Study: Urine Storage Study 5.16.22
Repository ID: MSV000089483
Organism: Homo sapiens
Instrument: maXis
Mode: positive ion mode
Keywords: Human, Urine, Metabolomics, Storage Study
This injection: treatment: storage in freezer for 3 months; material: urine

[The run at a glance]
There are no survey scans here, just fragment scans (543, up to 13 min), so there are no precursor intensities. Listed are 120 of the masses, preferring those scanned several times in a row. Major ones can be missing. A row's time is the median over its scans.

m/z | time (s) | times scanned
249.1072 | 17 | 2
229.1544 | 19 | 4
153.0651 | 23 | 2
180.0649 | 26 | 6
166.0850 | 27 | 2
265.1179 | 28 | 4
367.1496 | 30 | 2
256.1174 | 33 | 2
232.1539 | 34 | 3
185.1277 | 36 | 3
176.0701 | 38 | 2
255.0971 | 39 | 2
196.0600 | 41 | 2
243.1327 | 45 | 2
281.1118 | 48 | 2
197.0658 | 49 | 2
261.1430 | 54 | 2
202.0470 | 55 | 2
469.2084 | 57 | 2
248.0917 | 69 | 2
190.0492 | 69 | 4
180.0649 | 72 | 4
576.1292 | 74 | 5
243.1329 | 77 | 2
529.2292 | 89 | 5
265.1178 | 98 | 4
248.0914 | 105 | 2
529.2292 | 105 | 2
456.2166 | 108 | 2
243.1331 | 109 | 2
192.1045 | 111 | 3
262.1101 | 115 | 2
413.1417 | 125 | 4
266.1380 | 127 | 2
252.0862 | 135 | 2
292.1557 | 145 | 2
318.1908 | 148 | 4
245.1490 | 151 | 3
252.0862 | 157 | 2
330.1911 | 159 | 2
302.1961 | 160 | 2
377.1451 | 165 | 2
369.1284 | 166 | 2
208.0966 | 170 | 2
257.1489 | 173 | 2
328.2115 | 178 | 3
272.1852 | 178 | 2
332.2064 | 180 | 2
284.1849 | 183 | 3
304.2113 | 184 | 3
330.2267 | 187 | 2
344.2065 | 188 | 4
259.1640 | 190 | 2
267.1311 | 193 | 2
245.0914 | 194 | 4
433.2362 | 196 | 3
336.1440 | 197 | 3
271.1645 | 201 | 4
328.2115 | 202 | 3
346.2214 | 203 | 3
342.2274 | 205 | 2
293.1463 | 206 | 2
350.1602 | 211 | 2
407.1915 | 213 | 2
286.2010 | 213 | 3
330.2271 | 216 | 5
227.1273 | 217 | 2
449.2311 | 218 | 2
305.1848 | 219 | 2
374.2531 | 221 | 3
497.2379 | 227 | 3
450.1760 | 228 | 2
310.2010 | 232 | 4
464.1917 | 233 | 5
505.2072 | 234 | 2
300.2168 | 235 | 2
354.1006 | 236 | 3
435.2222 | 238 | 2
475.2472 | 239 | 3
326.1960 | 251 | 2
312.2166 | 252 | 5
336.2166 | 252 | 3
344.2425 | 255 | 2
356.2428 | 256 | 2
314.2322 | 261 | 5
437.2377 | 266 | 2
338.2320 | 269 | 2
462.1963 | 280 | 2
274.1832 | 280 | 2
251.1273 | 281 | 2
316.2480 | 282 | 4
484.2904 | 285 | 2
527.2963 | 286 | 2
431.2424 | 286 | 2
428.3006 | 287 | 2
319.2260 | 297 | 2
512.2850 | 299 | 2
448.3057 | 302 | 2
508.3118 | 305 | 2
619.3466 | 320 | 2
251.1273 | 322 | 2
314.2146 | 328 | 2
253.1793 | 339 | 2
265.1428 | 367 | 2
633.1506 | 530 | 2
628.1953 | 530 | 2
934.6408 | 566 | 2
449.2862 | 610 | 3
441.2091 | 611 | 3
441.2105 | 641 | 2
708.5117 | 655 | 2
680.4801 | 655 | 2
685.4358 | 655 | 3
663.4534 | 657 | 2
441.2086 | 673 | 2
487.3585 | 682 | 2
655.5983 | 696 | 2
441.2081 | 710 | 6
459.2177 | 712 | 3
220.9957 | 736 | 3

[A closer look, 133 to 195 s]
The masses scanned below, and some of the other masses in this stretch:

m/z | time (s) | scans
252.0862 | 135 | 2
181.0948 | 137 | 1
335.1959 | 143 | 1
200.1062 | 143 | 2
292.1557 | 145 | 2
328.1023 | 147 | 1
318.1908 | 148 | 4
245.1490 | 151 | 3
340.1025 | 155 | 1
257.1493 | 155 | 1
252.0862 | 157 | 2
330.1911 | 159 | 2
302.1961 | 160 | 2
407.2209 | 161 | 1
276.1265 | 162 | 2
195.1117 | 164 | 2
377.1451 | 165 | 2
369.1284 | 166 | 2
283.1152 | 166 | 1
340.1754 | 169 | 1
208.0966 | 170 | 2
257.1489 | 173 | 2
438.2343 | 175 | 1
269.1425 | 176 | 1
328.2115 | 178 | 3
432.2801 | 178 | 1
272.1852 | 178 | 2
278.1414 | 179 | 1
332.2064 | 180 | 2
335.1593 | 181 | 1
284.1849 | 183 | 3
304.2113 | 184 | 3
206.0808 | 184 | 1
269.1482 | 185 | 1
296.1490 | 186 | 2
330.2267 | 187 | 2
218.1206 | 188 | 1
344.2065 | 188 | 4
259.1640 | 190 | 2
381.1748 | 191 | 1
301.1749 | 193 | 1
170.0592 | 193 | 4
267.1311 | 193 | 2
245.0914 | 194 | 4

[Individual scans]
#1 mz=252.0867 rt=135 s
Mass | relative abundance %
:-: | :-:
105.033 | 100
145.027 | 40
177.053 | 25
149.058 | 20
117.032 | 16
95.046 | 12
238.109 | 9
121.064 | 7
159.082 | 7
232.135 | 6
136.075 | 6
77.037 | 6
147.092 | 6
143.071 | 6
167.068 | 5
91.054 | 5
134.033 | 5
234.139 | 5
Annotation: The ion is C12H14NO5+.
Peak formulas, by exact mass:
177.053 C10H9O3+ (C2H5NO2 lost)
145.027 C9H5O2+ (C3H9NO3 lost)
136.075 C8H10NO+ (C4H4O4 lost)
121.064 C8H9O+ (C4H5NO4 lost)
117.032 C8H5O+ (C4H9NO4 lost)
105.033 C7H5O+ (C5H9NO4 lost)
91.054 C7H7+ (C5H7NO5 lost)

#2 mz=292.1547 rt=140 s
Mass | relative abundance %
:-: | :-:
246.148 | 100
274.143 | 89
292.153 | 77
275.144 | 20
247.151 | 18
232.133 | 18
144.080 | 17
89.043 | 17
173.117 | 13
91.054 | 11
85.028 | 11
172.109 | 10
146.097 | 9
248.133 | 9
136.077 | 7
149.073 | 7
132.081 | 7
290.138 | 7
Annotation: Ion C16H22NO4+, likely [M+H]+ of C16H21NO4; structure open.
Peak formulas, by exact mass:
292.153 precursor
274.143 C16H20NO3+ (H2O lost)
246.148 C15H20NO2+ (CH2O2 lost)
232.133 C14H18NO2+ (C2H4O2 lost)
173.117 C9H17O3+ (C7H5NO lost)
144.080 C10H10N+ (C6H12O4 lost)
132.081 C9H10N+ (C7H12O4 lost)
91.054 C7H7+
85.028 C4H5O2+

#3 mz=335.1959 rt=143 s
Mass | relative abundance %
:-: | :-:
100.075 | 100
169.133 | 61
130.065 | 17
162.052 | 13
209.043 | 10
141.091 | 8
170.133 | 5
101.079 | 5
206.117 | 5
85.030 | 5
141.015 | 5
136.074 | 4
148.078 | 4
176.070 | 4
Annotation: Ion C18H27N2O4+, likely [M+H]+ of C18H26N2O4; structure open.
Peak formulas, by exact mass:
206.117 C12H16NO2+ (C6H11NO2 lost)
176.070 C10H10NO2+ (C8H17NO2 lost)
169.133 C9H17N2O+ (C9H10O3 lost)
141.091 C8H13O2+ (C10H14N2O2 lost)
136.074 C8H10NO+ (C10H17NO3 lost)
130.065 C9H8N+
100.075 C5H10NO+

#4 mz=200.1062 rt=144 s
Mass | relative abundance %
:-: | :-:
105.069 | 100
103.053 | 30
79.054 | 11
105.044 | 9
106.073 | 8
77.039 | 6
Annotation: The ion is C13H14NO+.
Peak formulas, by exact mass:
105.069 C8H9+ (C5H5NO lost)
103.053 C8H7+ (C5H7NO lost)
79.054 C6H7+ (C7H7NO lost)
77.039 C6H5+ (C7H9NO lost)

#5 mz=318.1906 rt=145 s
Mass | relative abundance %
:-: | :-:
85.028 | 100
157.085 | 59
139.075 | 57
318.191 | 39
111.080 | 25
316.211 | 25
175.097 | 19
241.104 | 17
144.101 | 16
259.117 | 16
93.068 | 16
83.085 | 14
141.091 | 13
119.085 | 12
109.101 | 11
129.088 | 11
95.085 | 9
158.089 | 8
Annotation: [M+H]+ of CAR 8:1;O2, C15H27NO6 (rule-based lipid annotation). Only the carbons, unsaturation and extra oxygens of the chain are known.
Peak formulas, by exact mass:
318.191 precursor
259.117 C12H19O6+ (C3H9N lost)
157.085 C8H13O3+ (C7H15NO3 lost)
144.101 C7H14NO2+ (C8H14O4 lost)
141.091 C8H13O2+ (C7H15NO4 lost)
139.075 C8H11O2+ (C7H17NO4 lost)
119.085 C9H11+
111.080 C7H11O+
109.101 C8H13+
95.085 C7H11+
93.068 C7H9+
85.028 C4H5O2+
83.085 C6H11+

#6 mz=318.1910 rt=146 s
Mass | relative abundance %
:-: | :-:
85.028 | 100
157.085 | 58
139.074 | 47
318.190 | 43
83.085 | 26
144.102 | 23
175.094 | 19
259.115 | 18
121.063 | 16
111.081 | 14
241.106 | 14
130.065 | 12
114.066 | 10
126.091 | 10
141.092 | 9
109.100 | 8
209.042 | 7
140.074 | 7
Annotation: acylcarnitine; CAR 8:1;O2; C15H27NO6; [M+H]+.
Peak formulas, by exact mass:
318.190 precursor
259.115 C12H19O6+ (C3H9N lost)
241.106 C12H17O5+
157.085 C8H13O3+ (C7H15NO3 lost)
144.102 C7H14NO2+ (C8H14O4 lost)
139.074 C8H11O2+ (C7H17NO4 lost)
130.065 C9H8N+
126.091 C7H12NO+ (C8H16O5 lost)
111.081 C7H11O+
109.100 C8H13+
85.028 C4H5O2+
83.085 C6H11+

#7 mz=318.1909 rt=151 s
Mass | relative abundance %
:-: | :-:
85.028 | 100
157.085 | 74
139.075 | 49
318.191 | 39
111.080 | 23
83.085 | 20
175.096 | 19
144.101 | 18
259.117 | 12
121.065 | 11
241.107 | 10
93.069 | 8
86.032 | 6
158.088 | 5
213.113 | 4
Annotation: CAR 8:1;O2, C15H27NO6, [M+H]+; acylcarnitine by its class-specific fragments. Only the carbons, unsaturation and extra oxygens of the chain are known.
Peak formulas, by exact mass:
318.191 precursor
259.117 C12H19O6+ (C3H9N lost)
241.107 C12H17O5+
175.096 C8H15O4+ (C7H13NO2 lost)
157.085 C8H13O3+ (C7H15NO3 lost)
144.101 C7H14NO2+ (C8H14O4 lost)
139.075 C8H11O2+ (C7H17NO4 lost)
121.065 C8H9O+
111.080 C7H11O+
93.069 C7H9+
85.028 C4H5O2+
83.085 C6H11+

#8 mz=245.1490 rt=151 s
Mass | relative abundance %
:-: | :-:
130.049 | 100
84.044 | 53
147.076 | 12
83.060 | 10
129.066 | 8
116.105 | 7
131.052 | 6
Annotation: C11H20N2O4, [M+H]+, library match (level 2). SMILES CCCCCC(=O)NC(CCC(N)=O)C(=O)O.
Peak formulas, by exact mass:
147.076 C5H11N2O3+ (C6H10O lost)
130.049 C5H8NO3+ (C6H13NO lost)
129.066 C5H9N2O2+ (C6H12O2 lost)
84.044 C4H6NO+ (C7H15NO3 lost)
83.060 C4H7N2+ (C7H14O4 lost)

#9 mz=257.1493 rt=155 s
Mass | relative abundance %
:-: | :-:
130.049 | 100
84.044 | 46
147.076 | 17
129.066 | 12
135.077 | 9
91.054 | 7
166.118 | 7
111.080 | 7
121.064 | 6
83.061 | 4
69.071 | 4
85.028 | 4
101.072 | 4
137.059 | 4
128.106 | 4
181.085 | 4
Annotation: Ion C12H21N2O4+, likely [M+H]+ of C12H20N2O4; structure open. Class: Carboxylic acids and derivatives.
Peak formulas, by exact mass:
181.085 C10H13O3+ (C2H8N2O lost)
147.076 C5H11N2O3+ (C7H10O lost)
137.059 C8H9O2+ (C4H12N2O2 lost)
130.049 C5H8NO3+ (C7H13NO lost)
129.066 C5H9N2O2+ (C7H12O2 lost)
128.106 C7H14NO+ (C5H7NO3 lost)
121.064 C8H9O+ (C4H12N2O3 lost)
111.080 C7H11O+ (C5H10N2O3 lost)
91.054 C7H7+ (C5H14N2O4 lost)
85.028 C4H5O2+ (C8H16N2O2 lost)
84.044 C4H6NO+ (C8H15NO3 lost)
83.061 C4H7N2+ (C8H14O4 lost)
Ranked candidates for C12H20N2O4 [M+H]+:
N(2)-[(2E)-3-methylhex-2-enoyl]-glutamine, CCCC(C)=CC(=O)NC(CCC(N)=O)C(=O)O 0.15
5-amino-2-(hept-2-enoylamino)-5-oxopentanoic acid, CCCCC=CC(=O)NC(CCC(N)=O)C(=O)O (in silico) 0.14
not listed 0.71

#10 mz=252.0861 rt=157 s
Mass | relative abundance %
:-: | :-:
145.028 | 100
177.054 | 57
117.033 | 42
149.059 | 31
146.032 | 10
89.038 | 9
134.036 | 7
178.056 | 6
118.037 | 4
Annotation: The ion is C12H14NO5+.
Peak formulas, by exact mass:
177.054 C10H9O3+ (C2H5NO2 lost)
149.059 C9H9O2+ (C3H5NO3 lost)
145.028 C9H5O2+ (C3H9NO3 lost)
117.033 C8H5O+ (C4H9NO4 lost)
89.038 C7H5+ (C5H9NO5 lost)

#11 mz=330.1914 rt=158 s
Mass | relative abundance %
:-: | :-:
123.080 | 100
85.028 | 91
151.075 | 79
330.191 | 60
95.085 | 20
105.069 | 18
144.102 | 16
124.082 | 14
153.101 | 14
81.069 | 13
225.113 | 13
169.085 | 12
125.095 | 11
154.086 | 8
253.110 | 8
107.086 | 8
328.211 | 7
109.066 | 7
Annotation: Lipid: CAR 9:2;O2 (C16H27NO6, [M+H]+). Only the carbons, unsaturation and extra oxygens of the chain are known.
Peak formulas, by exact mass:
330.191 precursor
225.113 C15H15NO+•
169.085 C9H13O3+ (C7H15NO3 lost)
154.086 C8H12NO2+ (C8H16O4 lost)
151.075 C9H11O2+ (C7H17NO4 lost)
144.102 C7H14NO2+ (C9H14O4 lost)
125.095 C8H13O+
123.080 C8H11O+
107.086 C8H11+
105.069 C8H9+
95.085 C7H11+
85.028 C4H5O2+
81.069 C6H9+

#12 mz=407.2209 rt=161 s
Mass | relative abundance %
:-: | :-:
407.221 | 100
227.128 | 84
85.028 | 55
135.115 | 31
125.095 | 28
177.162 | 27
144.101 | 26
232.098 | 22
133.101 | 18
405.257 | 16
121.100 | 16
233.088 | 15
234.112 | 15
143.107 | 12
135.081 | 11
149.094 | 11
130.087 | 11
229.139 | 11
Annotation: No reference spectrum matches. Formula: undetermined. Small ions: 143.107 C8H15O2+, 135.081 C9H11O+, 133.101 C10H13+, 130.087 C6H12NO2+, 85.028 C4H5O2+.

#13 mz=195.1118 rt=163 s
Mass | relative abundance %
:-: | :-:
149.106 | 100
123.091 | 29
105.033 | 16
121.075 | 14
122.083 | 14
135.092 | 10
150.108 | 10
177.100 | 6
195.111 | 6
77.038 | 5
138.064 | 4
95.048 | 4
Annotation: Ion C10H15N2O2+, likely [M+H]+ of C10H14N2O2; structure open. Class: Diazines.
Peak formulas, by exact mass:
195.111 precursor
149.106 C9H13N2+ (CH2O2 lost)
135.092 C8H11N2+ (C2H4O2 lost)
123.091 C7H11N2+ (C3H4O2 lost)
122.083 C7H10N2+•
121.075 C7H9N2+ (C3H6O2 lost)
105.033 C7H5O+ (C3H10N2O lost)
77.038 C6H5+ (C4H10N2O2 lost)
Ranked candidates for C10H14N2O2 [M+H]+:
4-(5,6-dimethylpyrazin-2-yl)butanoic acid, Cc1ncc(CCCC(=O)O)nc1C 0.10
Cc1cnc(C)c(CCCC(=O)O)n1 (in silico) 0.07
Cc1cnc(CCCC(=O)O)c(C)n1 (in silico) 0.04
not listed 0.79

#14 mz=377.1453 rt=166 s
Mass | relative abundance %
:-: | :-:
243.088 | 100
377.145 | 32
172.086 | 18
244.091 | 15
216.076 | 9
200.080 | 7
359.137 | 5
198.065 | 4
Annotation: [M+H]+ of C17H20N4O6. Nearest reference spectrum Riboflavin, Cc1cc2nc3c(=O)[nH]c(=O)nc-3n(CC(O)C(O)C(O)CO)c2cc1C; the fit is partial, so an isomer is as likely.
Peak formulas, by exact mass:
377.145 precursor
200.080 C11H10N3O+ (C6H11NO5 lost)
198.065 C11H8N3O+ (C6H13NO5 lost)
172.086 C10H10N3+

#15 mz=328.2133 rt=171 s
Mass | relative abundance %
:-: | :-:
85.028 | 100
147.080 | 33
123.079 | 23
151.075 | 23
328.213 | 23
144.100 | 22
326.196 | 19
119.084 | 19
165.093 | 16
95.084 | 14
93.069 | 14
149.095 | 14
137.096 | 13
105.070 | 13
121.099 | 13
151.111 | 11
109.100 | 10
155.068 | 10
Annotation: The ion is C17H30NO5+.
Peak formulas, by exact mass:
328.213 precursor
151.111 C10H15O+ (C7H15NO4 lost)
151.075 C9H11O2+ (C8H19NO3 lost)
149.095 C10H13O+ (C7H17NO4 lost)
147.080 C10H11O+
144.100 C7H14NO2+ (C10H16O3 lost)
137.096 C9H13O+ (C8H17NO4 lost)
123.079 C8H11O+
109.100 C8H13+
105.070 C8H9+
95.084 C7H11+
93.069 C7H9+
85.028 C4H5O2+

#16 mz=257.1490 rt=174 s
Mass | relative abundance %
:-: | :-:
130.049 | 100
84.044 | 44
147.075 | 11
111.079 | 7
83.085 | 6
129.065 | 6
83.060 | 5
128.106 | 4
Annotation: Ion C12H21N2O4+, likely [M+H]+ of C12H20N2O4; structure open.
Peak formulas, by exact mass:
147.075 C5H11N2O3+ (C7H10O lost)
130.049 C5H8NO3+ (C7H13NO lost)
129.065 C5H9N2O2+ (C7H12O2 lost)
128.106 C7H14NO+ (C5H7NO3 lost)
111.079 C7H11O+ (C5H10N2O3 lost)
84.044 C4H6NO+ (C8H15NO3 lost)
83.085 C6H11+ (C6H10N2O4 lost)
83.060 C4H7N2+ (C8H14O4 lost)
Ranked candidates for C12H20N2O4 [M+H]+:
N(2)-[(2E)-3-methylhex-2-enoyl]-glutamine, CCCC(C)=CC(=O)NC(CCC(N)=O)C(=O)O 0.17
5-amino-2-(hept-2-enoylamino)-5-oxopentanoic acid, CCCCC=CC(=O)NC(CCC(N)=O)C(=O)O (in silico) 0.06
not listed 0.77

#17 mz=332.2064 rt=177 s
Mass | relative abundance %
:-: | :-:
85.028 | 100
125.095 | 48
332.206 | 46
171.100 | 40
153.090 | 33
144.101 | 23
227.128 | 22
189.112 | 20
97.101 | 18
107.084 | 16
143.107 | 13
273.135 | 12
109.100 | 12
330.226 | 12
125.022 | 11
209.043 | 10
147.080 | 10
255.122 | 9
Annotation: Lipid: CAR 9:1;O2 (C16H29NO6, [M+H]+). The places of the oxygens and of any double bond are not determined.
Peak formulas, by exact mass:
332.206 precursor
255.122 C13H19O5+
227.128 C12H19O4+ (C4H11NO2 lost)
189.112 C9H17O4+ (C7H13NO2 lost)
171.100 C9H15O3+ (C7H15NO3 lost)
153.090 C9H13O2+ (C7H17NO4 lost)
147.080 C10H11O+
144.101 C7H14NO2+ (C9H16O4 lost)
143.107 C8H15O2+ (C8H15NO4 lost)
125.095 C8H13O+
125.022 C6H5O3+
109.100 C8H13+
107.084 C8H11+
97.101 C7H13+
85.028 C4H5O2+

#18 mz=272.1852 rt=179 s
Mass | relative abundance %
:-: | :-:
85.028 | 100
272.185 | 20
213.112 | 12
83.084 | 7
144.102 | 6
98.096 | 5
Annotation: Fragments are those of a acylcarnitine. Mass fits CAR 7:1, C14H25NO4, as [M+H]+. Double-bond position and branching are not determined.
Peak formulas, by exact mass:
272.185 precursor
213.112 C11H17O4+ (C3H9N lost)
98.096 C6H12N+ (C8H14O4 lost)
85.028 C4H5O2+ (C10H21NO2 lost)
83.084 C6H11+ (C8H15NO4 lost)

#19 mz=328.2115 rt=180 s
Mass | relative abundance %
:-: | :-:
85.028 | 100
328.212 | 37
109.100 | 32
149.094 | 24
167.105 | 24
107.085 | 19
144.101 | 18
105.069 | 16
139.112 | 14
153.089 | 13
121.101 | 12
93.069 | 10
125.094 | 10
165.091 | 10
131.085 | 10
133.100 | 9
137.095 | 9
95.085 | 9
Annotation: Level 3: CAR 10:2;O | C17H29NO5 | [M+H]+. Only the carbons, unsaturation and extra oxygens of the chain are known.
Peak formulas, by exact mass:
328.212 precursor
167.105 C10H15O2+ (C7H15NO3 lost)
165.091 C10H13O2+ (C7H17NO3 lost)
149.094 C10H13O+ (C7H17NO4 lost)
144.101 C7H14NO2+ (C10H16O3 lost)
139.112 C9H15O+ (C8H15NO4 lost)
137.095 C9H13O+ (C8H17NO4 lost)
133.100 C10H13+ (C7H17NO5 lost)
131.085 C10H11+
121.101 C9H13+
109.100 C8H13+
107.085 C8H11+
105.069 C8H9+
95.085 C7H11+
93.069 C7H9+
85.028 C4H5O2+

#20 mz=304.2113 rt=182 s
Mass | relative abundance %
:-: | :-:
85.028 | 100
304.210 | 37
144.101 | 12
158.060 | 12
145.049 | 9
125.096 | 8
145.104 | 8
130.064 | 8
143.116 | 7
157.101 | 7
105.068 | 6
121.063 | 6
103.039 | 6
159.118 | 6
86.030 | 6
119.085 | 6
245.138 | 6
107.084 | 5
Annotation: [M+H]+ of CAR 8:0;O, C15H29NO5 (rule-based lipid annotation).
Peak formulas, by exact mass:
304.210 precursor
245.138 C12H21O5+ (C3H9N lost)
157.101 C12H13+
145.049 C6H9O4+ (C9H21NO lost)
144.101 C7H14NO2+ (C8H16O3 lost)
130.064 C9H8N+
125.096 C8H13O+ (C7H17NO4 lost)
121.063 C8H9O+
119.085 C9H11+
103.039 C4H7O3+
85.028 C4H5O2+

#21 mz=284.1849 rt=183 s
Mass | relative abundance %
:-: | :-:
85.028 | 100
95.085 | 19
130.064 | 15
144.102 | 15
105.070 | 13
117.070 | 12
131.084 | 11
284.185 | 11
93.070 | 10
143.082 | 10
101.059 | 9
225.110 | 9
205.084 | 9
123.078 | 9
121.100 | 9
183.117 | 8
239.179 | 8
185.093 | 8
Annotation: Lipid: CAR 8:2 (C15H25NO4, [M+H]+). The chain is known only by its carbons and double bonds.
Peak formulas, by exact mass:
284.185 precursor
225.110 C12H17O4+ (C3H9N lost)
183.117 C14H15+
144.102 C7H14NO2+ (C8H12O2 lost)
131.084 C10H11+
130.064 C9H8N+
121.100 C9H13+ (C6H13NO4 lost)
117.070 C9H9+
105.070 C8H9+ (C7H17NO4 lost)
101.059 C5H9O2+ (C10H17NO2 lost)
95.085 C7H11+ (C8H15NO4 lost)
93.070 C7H9+ (C8H17NO4 lost)
85.028 C4H5O2+ (C11H21NO2 lost)

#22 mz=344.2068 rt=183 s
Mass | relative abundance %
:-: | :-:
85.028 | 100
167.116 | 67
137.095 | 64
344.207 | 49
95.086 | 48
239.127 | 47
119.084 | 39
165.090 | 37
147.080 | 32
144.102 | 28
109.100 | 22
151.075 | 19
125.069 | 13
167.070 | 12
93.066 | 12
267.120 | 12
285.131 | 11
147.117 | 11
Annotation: CAR 10:2;O2, C17H29NO6, [M+H]+; acylcarnitine by its class-specific fragments. The places of the oxygens and of any double bond are not determined.
Peak formulas, by exact mass:
344.207 precursor
285.131 C14H21O6+ (C3H9N lost)
267.120 C14H19O5+
239.127 C13H19O4+ (C4H11NO2 lost)
167.070 C9H11O3+ (C8H19NO3 lost)
165.090 C10H13O2+ (C7H17NO4 lost)
151.075 C9H11O2+ (C8H19NO4 lost)
147.080 C10H11O+
144.102 C7H14NO2+
137.095 C9H13O+
109.100 C8H13+
95.086 C7H11+
85.028 C4H5O2+

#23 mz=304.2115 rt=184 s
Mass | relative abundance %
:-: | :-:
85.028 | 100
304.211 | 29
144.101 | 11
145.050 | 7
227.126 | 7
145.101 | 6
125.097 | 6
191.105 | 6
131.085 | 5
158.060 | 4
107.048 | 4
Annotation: [M+H]+ of CAR 8:0;O, C15H29NO5 (rule-based lipid annotation). Only the carbons, unsaturation and extra oxygens of the chain are known.
Peak formulas, by exact mass:
304.211 precursor
227.126 C12H19O4+
191.105 C12H15O2+
145.101 C11H13+
145.050 C6H9O4+ (C9H21NO lost)
144.101 C7H14NO2+ (C8H16O3 lost)
131.085 C10H11+
107.048 C7H7O+
85.028 C4H5O2+

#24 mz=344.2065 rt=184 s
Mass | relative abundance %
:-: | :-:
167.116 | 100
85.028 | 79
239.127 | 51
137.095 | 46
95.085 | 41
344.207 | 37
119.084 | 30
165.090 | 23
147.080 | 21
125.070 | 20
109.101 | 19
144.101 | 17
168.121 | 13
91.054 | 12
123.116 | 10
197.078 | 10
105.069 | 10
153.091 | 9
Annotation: CAR 10:2;O2, C17H29NO6, [M+H]+; acylcarnitine by its class-specific fragments.
Peak formulas, by exact mass:
344.207 precursor
239.127 C13H19O4+ (C4H11NO2 lost)
165.090 C10H13O2+ (C7H17NO4 lost)
153.091 C9H13O2+ (C8H17NO4 lost)
147.080 C10H11O+
144.101 C7H14NO2+
137.095 C9H13O+
123.116 C9H15+
119.084 C9H11+
109.101 C8H13+
105.069 C8H9+
95.085 C7H11+
91.054 C7H7+
85.028 C4H5O2+

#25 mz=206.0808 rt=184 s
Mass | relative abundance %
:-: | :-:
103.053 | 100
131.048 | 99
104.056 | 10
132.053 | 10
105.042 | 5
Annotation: The ion is C11H12NO3+.
Peak formulas, by exact mass:
131.048 C9H7O+ (C2H5NO2 lost)
103.053 C8H7+ (C3H5NO3 lost)

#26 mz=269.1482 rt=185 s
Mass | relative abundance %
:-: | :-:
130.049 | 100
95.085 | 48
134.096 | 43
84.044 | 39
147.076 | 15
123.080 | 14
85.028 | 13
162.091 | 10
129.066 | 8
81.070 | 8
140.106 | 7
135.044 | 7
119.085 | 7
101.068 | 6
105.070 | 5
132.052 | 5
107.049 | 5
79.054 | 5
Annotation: Ion C13H21N2O4+, likely [M+H]+ of C13H20N2O4; structure open.
Peak formulas, by exact mass:
162.091 C10H12NO+ (C3H9NO3 lost)
147.076 C5H11N2O3+ (C8H10O lost)
140.106 C8H14NO+ (C5H7NO3 lost)
135.044 C8H7O2+ (C5H14N2O2 lost)
134.096 C9H12N+ (C4H9NO4 lost)
130.049 C5H8NO3+ (C8H13NO lost)
129.066 C5H9N2O2+ (C8H12O2 lost)
123.080 C8H11O+ (C5H10N2O3 lost)
119.085 C9H11+ (C4H10N2O4 lost)
107.049 C7H7O+ (C6H14N2O3 lost)
105.070 C8H9+ (C5H12N2O4 lost)
95.085 C7H11+ (C6H10N2O4 lost)
85.028 C4H5O2+ (C9H16N2O2 lost)
84.044 C4H6NO+ (C9H15NO3 lost)
81.070 C6H9+ (C7H12N2O4 lost)
79.054 C6H7+ (C7H14N2O4 lost)

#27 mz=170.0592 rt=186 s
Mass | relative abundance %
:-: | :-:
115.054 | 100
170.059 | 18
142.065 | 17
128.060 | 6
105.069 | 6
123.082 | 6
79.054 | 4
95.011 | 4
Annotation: The ion is C11H8NO+.
Peak formulas, by exact mass:
170.059 precursor
142.065 C10H8N+ (CO lost)
115.054 C9H7+ (C2HNO lost)

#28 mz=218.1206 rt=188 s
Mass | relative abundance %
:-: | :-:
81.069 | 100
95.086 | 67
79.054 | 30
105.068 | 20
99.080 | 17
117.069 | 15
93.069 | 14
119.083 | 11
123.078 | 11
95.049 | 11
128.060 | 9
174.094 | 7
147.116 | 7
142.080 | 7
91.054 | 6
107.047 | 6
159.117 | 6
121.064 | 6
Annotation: The ion is C10H20NO2S+.
Peak formulas, by exact mass:
174.094 C8H16NOS+ (C2H4O lost)
121.064 C8H9O+
117.069 C9H9+
105.068 C8H9+
99.080 C6H11O+ (C4H9NOS lost)
95.049 C6H7O+
93.069 C7H9+
91.054 C7H7+
81.069 C6H9+ (C4H11NO2S lost)
79.054 C6H7+

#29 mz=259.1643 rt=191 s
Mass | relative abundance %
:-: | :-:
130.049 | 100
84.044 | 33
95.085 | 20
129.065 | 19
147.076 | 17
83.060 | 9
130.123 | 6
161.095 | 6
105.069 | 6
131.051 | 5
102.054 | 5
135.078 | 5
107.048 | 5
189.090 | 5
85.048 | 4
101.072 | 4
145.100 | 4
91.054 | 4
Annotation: Ion C12H23N2O4+, likely [M+H]+ of C12H22N2O4; structure open. Class: Carboxylic acids and derivatives.
Peak formulas, by exact mass:
161.095 C11H13O+
147.076 C5H11N2O3+ (C7H12O lost)
145.100 C11H13+
130.049 C5H8NO3+ (C7H15NO lost)
129.065 C5H9N2O2+ (C7H14O2 lost)
107.048 C7H7O+
105.069 C8H9+
102.054 C4H8NO2+ (C8H15NO2 lost)
95.085 C7H11+ (C5H12N2O4 lost)
91.054 C7H7+
84.044 C4H6NO+ (C8H17NO3 lost)
83.060 C4H7N2+ (C8H16O4 lost)
Ranked candidates for C12H22N2O4 [M+H]+:
Gln-C7:0, CCCCCCC(=O)NC(CCC(N)=O)C(=O)O 0.19
4-methylhexanoylglutamine, CCC(C)CCC(=O)NC(CCC(N)=O)C(=O)O 0.10
CC(C)CCCC(=O)NC(CCC(N)=O)C(=O)O (in silico) 0.06
not listed 0.65

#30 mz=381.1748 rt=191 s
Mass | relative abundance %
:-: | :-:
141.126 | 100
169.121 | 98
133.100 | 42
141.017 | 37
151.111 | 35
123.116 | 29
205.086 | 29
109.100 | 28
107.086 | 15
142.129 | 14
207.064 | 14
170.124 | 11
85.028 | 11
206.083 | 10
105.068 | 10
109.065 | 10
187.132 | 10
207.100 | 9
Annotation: Ion C16H29O10+, likely [M+H]+ of C16H28O10; structure open.
Peak formulas, by exact mass:
207.100 C12H15O3+
207.064 C11H11O4+
205.086 C12H13O3+
187.132 C10H19O3+ (C6H10O7 lost)
169.121 C10H17O2+
151.111 C10H15O+
141.126 C9H17O+
141.017 C6H5O4+
133.100 C10H13+
123.116 C9H15+
109.100 C8H13+
109.065 C7H9O+
107.086 C8H11+
85.028 C4H5O2+

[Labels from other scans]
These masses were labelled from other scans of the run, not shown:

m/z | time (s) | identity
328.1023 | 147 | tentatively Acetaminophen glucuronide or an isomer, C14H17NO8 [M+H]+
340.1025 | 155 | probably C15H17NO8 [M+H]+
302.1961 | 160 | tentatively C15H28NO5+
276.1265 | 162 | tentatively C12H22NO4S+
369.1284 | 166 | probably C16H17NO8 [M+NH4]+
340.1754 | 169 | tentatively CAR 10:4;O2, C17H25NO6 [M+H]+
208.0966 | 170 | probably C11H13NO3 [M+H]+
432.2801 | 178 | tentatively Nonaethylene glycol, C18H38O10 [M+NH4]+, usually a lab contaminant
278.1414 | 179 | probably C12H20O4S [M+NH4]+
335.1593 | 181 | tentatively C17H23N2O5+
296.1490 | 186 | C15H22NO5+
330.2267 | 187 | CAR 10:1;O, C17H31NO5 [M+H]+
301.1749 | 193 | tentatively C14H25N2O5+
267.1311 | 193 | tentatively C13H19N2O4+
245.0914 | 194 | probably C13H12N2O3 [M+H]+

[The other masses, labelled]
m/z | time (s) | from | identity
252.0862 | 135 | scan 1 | C12H14NO5+
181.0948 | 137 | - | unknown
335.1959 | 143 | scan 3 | probably C18H26N2O4 [M+H]+
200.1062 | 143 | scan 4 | C13H14NO+
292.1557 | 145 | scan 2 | probably C16H21NO4 [M+H]+
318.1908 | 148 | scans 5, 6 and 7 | CAR 8:1;O2, C15H27NO6 [M+H]+
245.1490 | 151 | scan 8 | putatively CCCCCC(=O)NC(CCC(N)=O)C(=O)O, C11H20N2O4 [M+H]+
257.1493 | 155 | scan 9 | probably C12H20N2O4 [M+H]+
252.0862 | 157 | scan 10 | C12H14NO5+
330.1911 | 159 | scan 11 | CAR 9:2;O2, C16H27NO6 [M+H]+
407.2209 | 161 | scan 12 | unknown
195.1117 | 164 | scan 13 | probably C10H14N2O2 [M+H]+
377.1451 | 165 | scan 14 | tentatively Riboflavin or an isomer, C17H20N4O6 [M+H]+
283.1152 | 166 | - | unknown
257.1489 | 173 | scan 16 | probably C12H20N2O4 [M+H]+
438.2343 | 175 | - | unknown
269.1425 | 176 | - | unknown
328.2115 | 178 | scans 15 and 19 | CAR 10:2;O, C17H29NO5 [M+H]+
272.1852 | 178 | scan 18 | CAR 7:1, C14H25NO4 [M+H]+
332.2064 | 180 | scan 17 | CAR 9:1;O2, C16H29NO6 [M+H]+
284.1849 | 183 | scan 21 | CAR 8:2, C15H25NO4 [M+H]+
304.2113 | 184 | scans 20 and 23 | CAR 8:0;O, C15H29NO5 [M+H]+
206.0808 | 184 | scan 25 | C11H12NO3+
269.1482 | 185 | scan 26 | probably C13H20N2O4 [M+H]+
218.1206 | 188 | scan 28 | C10H20NO2S+
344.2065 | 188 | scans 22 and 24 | CAR 10:2;O2, C17H29NO6 [M+H]+
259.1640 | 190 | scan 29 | probably C12H22N2O4 [M+H]+
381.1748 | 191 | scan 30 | probably C16H28O10 [M+H]+
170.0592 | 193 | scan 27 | C11H8NO+